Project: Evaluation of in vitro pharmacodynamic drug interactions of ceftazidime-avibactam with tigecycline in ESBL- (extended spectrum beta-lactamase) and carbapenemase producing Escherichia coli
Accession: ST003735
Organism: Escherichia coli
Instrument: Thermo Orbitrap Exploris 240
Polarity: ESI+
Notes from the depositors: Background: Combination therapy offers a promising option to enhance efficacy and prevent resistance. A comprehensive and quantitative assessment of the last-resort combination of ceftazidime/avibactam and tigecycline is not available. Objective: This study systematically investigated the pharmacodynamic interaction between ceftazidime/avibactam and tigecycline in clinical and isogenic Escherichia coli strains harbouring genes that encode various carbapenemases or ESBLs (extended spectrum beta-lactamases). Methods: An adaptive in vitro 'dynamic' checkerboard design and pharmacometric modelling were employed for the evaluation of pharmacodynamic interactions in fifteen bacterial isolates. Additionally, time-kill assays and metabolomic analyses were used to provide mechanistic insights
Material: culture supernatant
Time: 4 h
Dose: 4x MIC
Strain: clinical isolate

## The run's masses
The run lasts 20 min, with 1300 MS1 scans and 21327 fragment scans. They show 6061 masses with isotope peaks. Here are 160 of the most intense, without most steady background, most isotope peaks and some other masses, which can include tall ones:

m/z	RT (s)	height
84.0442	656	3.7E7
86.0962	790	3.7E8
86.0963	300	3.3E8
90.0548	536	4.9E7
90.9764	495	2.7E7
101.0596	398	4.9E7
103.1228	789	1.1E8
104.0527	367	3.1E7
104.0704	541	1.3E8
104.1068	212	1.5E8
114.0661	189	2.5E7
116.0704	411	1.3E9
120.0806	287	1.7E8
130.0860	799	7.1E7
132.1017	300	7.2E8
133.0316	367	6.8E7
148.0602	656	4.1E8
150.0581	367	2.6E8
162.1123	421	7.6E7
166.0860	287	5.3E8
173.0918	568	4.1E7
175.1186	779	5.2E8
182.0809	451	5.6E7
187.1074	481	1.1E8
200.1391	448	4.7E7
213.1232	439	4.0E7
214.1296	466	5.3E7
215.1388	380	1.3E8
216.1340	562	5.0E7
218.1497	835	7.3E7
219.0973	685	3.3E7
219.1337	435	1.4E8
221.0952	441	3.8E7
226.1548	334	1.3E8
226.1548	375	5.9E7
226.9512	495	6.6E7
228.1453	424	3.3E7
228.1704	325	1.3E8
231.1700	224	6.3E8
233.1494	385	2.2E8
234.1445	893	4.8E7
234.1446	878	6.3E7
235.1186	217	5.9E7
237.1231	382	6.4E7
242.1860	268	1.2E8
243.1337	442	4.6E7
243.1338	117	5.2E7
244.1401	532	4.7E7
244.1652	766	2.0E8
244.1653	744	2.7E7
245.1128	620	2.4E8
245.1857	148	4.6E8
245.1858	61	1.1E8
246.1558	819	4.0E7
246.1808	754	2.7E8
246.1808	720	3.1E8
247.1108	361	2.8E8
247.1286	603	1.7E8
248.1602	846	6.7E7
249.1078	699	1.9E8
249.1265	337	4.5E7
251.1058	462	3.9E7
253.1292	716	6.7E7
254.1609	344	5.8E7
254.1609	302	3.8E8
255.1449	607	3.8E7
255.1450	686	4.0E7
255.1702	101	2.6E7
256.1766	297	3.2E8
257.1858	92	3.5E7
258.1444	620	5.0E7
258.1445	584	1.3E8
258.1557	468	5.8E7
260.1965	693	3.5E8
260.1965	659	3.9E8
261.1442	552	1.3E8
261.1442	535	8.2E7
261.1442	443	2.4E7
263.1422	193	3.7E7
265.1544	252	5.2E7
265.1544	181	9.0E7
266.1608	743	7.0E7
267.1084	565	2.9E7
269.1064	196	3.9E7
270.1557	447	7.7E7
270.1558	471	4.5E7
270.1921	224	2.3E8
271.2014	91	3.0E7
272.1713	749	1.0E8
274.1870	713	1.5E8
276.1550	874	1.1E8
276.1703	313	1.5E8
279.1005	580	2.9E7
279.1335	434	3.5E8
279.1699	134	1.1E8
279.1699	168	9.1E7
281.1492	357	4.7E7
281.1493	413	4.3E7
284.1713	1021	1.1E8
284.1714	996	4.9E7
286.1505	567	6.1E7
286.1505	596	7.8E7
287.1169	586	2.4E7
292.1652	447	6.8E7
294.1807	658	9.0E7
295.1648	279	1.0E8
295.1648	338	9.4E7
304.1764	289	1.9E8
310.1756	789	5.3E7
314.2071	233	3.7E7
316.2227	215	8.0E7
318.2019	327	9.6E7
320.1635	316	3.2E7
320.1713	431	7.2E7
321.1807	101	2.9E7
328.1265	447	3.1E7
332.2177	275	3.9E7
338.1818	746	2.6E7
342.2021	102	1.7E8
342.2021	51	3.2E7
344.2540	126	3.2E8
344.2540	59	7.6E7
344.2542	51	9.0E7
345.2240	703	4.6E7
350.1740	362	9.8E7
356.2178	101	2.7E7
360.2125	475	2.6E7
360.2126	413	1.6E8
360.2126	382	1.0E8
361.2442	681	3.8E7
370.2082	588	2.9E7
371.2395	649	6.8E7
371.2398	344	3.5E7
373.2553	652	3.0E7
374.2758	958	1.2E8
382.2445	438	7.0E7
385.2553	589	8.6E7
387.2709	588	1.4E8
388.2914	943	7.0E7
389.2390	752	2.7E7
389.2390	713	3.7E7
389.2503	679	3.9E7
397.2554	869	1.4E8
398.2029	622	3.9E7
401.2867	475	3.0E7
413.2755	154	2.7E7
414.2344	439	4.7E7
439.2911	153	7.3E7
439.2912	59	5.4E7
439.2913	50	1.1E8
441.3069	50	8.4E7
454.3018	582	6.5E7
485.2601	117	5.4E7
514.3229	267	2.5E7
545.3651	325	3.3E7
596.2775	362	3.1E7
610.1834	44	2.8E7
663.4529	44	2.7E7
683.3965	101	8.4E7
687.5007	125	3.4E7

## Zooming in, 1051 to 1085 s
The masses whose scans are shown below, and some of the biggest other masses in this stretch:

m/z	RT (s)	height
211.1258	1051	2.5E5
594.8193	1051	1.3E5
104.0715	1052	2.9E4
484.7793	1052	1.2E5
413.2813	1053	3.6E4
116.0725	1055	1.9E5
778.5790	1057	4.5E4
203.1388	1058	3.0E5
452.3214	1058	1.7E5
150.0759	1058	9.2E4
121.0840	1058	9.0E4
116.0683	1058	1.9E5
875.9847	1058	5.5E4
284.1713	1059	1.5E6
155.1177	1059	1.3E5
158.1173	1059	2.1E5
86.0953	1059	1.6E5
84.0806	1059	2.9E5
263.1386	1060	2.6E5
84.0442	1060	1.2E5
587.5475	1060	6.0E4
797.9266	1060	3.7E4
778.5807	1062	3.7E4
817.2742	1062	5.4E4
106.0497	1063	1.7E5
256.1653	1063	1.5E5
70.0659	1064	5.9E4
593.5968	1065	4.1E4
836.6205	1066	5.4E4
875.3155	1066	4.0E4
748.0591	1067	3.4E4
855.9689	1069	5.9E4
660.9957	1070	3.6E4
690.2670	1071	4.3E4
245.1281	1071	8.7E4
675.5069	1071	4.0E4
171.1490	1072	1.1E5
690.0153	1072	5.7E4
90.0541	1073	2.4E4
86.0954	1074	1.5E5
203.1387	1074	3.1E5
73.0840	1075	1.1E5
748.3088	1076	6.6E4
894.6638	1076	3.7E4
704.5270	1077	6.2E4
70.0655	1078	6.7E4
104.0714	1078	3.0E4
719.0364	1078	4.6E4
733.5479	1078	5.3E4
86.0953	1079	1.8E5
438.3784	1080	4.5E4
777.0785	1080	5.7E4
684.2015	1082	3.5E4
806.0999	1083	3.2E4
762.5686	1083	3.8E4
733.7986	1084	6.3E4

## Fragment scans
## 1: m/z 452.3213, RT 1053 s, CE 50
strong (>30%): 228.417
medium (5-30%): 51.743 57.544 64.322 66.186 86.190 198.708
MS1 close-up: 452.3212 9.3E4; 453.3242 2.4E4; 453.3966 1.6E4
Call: Tentative composition C22H46NO8+. This scan alone may not settle the call. Some main peaks are unassigned, so the spectrum may be mixed.

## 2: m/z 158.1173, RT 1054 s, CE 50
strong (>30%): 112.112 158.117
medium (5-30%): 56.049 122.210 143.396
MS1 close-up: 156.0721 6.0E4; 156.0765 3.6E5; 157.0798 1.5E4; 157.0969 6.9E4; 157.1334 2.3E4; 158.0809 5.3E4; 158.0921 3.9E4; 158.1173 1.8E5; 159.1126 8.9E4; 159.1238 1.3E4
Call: C8H16NO2+; most likely C8H15NO2 as [M+H]+. No structure assigned. Likely class: Carboxylic acids and derivatives. This scan alone may not settle the call.
Assigned peaks:
158.117 C8H16NO2+ precursor
112.112 C7H14N+ loss of CH2O2
56.049 C3H6N+ loss of C5H10O2

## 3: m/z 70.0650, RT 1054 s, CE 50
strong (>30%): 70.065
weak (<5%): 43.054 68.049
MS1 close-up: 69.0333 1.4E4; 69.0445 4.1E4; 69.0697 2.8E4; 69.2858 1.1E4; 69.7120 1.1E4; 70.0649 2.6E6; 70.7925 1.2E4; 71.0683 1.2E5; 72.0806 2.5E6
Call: The ion is C4H8N+.
Assigned peaks:
70.065 C4H8N+ precursor
43.054 C3H7+ loss of HCN

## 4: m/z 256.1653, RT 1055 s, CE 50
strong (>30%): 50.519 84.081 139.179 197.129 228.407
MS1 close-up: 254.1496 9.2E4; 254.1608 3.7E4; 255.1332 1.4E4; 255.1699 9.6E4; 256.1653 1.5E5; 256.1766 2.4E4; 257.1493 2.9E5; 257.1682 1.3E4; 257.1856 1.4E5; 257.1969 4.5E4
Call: Tentative composition C12H22N3O3+. Some main peaks are unassigned, so the spectrum may be mixed.

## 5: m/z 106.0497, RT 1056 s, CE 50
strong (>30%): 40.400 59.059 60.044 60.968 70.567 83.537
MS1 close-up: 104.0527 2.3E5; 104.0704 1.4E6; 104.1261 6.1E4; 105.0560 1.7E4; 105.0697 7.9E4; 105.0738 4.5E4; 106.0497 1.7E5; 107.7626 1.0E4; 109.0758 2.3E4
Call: C3H8NO3+; most likely C3H7NO3 as [M+H]+. No structure assigned. Some main peaks are unassigned, so the spectrum may be mixed.

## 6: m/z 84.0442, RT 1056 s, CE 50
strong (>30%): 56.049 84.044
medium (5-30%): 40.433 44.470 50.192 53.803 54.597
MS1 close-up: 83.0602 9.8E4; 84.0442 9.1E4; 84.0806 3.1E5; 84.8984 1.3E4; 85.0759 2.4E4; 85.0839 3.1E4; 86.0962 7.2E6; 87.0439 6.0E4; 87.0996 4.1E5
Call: C4H6NO+; most likely C4H5NO as [M+H]+. No structure assigned. This scan alone may not settle the call. The spectrum may be mixed.
Assigned peaks:
84.044 C4H6NO+ precursor
56.049 C3H6N+ loss of CO

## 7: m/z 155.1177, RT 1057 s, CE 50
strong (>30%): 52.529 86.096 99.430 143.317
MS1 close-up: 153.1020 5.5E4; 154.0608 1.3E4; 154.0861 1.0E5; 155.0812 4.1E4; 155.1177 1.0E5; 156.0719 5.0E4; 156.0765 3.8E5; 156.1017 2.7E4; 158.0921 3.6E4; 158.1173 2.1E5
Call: The ion is C8H15N2O+. This scan alone may not settle the call.

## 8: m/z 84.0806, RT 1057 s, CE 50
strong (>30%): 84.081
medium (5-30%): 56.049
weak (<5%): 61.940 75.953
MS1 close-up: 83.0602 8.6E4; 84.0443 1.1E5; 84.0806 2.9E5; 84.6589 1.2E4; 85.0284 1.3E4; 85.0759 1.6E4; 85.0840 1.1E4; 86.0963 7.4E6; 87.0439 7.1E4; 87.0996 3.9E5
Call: C5H10N+; most likely C5H9N as [M+H]+. No structure assigned.
Chance of each structure for C5H9N [M+H]+:
Pentanenitrile, CCCCC#N: 18%
2-Methylbutyronitrile, CCC(C)C#N: 5%
something else: 77%
Assigned peaks:
84.081 C5H10N+ precursor
56.049 C3H6N+ loss of C2H4

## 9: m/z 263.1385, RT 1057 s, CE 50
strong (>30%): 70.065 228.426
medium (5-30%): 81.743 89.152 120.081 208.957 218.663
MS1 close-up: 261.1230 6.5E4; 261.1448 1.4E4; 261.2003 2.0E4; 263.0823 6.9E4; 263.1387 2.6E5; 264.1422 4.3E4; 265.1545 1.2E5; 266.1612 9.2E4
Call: Tentative composition C14H19N2O3+.
Chance of each structure for C14H18N2O3 [M+H]+:
Prolylyphenylalanine, O=C(O)C(Cc1ccccc1)NC(=O)C1CCCN1: 42%
something else: 58%
Assigned peaks:
120.081 C8H10N+ loss of C6H9NO3
70.065 C4H8N+ loss of C10H11NO3

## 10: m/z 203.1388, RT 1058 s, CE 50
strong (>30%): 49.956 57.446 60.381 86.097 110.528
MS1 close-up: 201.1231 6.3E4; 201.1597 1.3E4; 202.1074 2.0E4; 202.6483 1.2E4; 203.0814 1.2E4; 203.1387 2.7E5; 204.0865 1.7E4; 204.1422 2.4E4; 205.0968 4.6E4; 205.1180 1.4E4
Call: The ion is C9H19N2O3+. This scan alone may not settle the call. Some main peaks are unassigned, so the spectrum may be mixed.

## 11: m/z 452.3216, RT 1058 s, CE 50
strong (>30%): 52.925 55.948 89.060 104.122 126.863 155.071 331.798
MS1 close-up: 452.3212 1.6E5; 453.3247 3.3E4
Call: The ion is C22H46NO8+. This scan alone may not settle the call. Some main peaks are unassigned, so the spectrum may be mixed.

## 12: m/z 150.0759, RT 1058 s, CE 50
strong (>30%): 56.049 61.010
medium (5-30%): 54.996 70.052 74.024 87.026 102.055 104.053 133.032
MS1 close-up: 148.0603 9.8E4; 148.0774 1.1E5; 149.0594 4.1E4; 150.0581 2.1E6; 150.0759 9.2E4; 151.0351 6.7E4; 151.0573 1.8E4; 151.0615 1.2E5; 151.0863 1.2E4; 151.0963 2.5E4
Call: C5H12NO4+; most likely C5H11NO4 as [M+H]+. No structure assigned. Some main peaks are unassigned, so the spectrum may be mixed. The spectrum may be mixed.

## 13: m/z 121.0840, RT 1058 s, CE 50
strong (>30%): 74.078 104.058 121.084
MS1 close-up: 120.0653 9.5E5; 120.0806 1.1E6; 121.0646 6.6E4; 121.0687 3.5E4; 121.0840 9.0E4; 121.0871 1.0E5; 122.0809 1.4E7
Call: The ion is C8H10N+. What was isolated is the M+1 isotope of that ion. The spectrum may be mixed.

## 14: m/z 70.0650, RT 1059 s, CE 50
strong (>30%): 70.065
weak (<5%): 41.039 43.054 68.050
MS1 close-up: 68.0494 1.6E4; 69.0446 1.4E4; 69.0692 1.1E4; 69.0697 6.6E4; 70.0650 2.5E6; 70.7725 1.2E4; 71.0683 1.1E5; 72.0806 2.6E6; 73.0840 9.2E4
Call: The ion is C4H8N+.
Assigned peaks:
70.065 C4H8N+ precursor
43.054 C3H7+ loss of HCN
41.039 C3H5+ loss of CH3N

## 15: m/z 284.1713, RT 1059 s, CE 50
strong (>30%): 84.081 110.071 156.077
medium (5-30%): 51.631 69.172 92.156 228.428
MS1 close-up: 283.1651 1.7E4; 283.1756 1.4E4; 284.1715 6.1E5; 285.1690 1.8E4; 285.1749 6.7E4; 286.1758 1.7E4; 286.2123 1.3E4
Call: Likely lysylhistidine, NCCCCC(N)C(=O)NC(Cc1cnc[nH]1)C(=O)O or a close isomer (C12H21N5O3, [M+H]+). Likely class: Carboxylic acids and derivatives.
Assigned peaks:
156.077 C6H10N3O2+ loss of C6H12N2O
110.071 C5H8N3+ loss of C7H14N2O3
84.081 C5H10N+

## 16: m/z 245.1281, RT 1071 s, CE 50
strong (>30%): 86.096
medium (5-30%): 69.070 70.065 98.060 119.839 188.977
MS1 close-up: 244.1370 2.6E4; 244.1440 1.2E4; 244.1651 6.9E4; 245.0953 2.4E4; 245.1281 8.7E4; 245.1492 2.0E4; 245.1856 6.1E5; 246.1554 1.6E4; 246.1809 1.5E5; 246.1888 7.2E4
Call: Likely cyclo(L-Phe-D-Pro), O=C1NC(Cc2ccccc2)C(=O)N2CCCC12 or a close isomer (C14H16N2O2, [M+H]+). Likely class: Carboxylic acids and derivatives. The spectrum may be mixed.
Assigned peaks:
98.060 C5H8NO+ loss of C9H9NO
86.096 C5H12N+ loss of C9H5NO2
70.065 C4H8N+ loss of C10H9NO2
69.070 C5H9+ loss of C9H8N2O2

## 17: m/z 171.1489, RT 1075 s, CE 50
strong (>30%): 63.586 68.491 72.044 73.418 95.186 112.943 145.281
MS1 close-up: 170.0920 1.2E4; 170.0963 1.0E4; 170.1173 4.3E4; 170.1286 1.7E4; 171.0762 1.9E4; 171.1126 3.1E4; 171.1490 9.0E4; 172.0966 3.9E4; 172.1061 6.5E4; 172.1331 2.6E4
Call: The ion is C9H19N2O+. This scan alone may not settle the call. Some main peaks are unassigned, so the spectrum may be mixed.

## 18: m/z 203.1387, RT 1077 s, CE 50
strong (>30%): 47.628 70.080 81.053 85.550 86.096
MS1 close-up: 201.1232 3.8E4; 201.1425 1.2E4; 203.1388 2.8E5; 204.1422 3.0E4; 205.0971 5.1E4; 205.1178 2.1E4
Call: The ion is C9H19N2O3+. Some main peaks are unassigned, so the spectrum may be mixed.

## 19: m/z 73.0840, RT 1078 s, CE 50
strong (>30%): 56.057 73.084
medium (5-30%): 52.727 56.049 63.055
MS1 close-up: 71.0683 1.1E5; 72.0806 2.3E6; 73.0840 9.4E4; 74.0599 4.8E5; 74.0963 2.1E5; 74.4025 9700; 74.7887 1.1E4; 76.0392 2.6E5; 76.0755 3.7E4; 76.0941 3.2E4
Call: The ion is C4H10N+. What was isolated is the M+1 isotope of that ion.

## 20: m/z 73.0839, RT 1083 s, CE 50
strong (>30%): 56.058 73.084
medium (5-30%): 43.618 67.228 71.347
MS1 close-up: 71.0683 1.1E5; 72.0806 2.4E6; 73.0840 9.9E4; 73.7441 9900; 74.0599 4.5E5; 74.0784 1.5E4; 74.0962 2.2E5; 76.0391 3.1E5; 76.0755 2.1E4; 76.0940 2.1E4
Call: The ion is C4H10N+. What was isolated is the M+1 isotope of that ion.

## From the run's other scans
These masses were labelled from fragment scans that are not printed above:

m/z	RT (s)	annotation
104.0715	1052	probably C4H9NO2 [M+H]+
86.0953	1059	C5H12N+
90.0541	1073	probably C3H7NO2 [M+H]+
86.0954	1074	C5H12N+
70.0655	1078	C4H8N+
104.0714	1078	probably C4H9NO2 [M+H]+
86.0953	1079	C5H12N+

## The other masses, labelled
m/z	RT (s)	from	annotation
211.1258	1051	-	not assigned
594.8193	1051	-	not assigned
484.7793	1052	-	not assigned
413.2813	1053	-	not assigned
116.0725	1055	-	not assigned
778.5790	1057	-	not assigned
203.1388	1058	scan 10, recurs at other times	probably C9H19N2O3+ (the spectrum may be mixed) (perhaps background, or a peak's tail)
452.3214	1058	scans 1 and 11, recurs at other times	tentatively C22H46NO8+ (the spectrum may be mixed) (perhaps background, or a peak's tail)
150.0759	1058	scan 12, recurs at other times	probably C5H11NO4 [M+H]+ (the spectrum may be mixed) (perhaps background, or a peak's tail)
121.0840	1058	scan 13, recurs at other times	perhaps an isotope peak of C8H10N+ (perhaps background, or a peak's tail)
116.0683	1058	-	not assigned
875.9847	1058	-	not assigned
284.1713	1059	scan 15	likely lysylhistidine or an isomer, C12H21N5O3 [M+H]+
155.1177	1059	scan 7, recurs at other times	probably C8H15N2O+ (perhaps background, or a peak's tail)
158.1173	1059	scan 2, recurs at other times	probably C8H15NO2 [M+H]+ (perhaps background, or a peak's tail)
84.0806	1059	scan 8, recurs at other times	probably C5H9N [M+H]+ (perhaps background, or a peak's tail)
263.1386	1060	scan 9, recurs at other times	tentatively C14H19N2O3+ (perhaps background, or a peak's tail)
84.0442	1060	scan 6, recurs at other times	probably C4H5NO [M+H]+ (the spectrum may be mixed) (perhaps background, or a peak's tail)
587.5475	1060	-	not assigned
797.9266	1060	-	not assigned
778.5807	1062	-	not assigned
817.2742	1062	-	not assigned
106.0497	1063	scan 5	probably C3H7NO3 [M+H]+ (the spectrum may be mixed)
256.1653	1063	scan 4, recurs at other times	tentatively C12H22N3O3+ (the spectrum may be mixed) (perhaps background, or a peak's tail)
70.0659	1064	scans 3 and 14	C4H8N+
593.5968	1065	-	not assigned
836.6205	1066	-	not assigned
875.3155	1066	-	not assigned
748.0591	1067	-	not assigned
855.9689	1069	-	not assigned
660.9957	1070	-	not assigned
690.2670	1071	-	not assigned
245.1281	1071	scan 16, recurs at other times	likely cyclo(L-Phe-D-Pro) or an isomer, C14H16N2O2 [M+H]+ (the spectrum may be mixed) (perhaps background, or a peak's tail)
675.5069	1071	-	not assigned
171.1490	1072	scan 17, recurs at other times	probably C9H19N2O+ (the spectrum may be mixed) (perhaps background, or a peak's tail)
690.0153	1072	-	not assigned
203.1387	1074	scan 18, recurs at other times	probably C9H19N2O3+ (the spectrum may be mixed) (perhaps background, or a peak's tail)
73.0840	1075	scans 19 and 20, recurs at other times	perhaps an isotope peak of C4H10N+ (perhaps background, or a peak's tail)
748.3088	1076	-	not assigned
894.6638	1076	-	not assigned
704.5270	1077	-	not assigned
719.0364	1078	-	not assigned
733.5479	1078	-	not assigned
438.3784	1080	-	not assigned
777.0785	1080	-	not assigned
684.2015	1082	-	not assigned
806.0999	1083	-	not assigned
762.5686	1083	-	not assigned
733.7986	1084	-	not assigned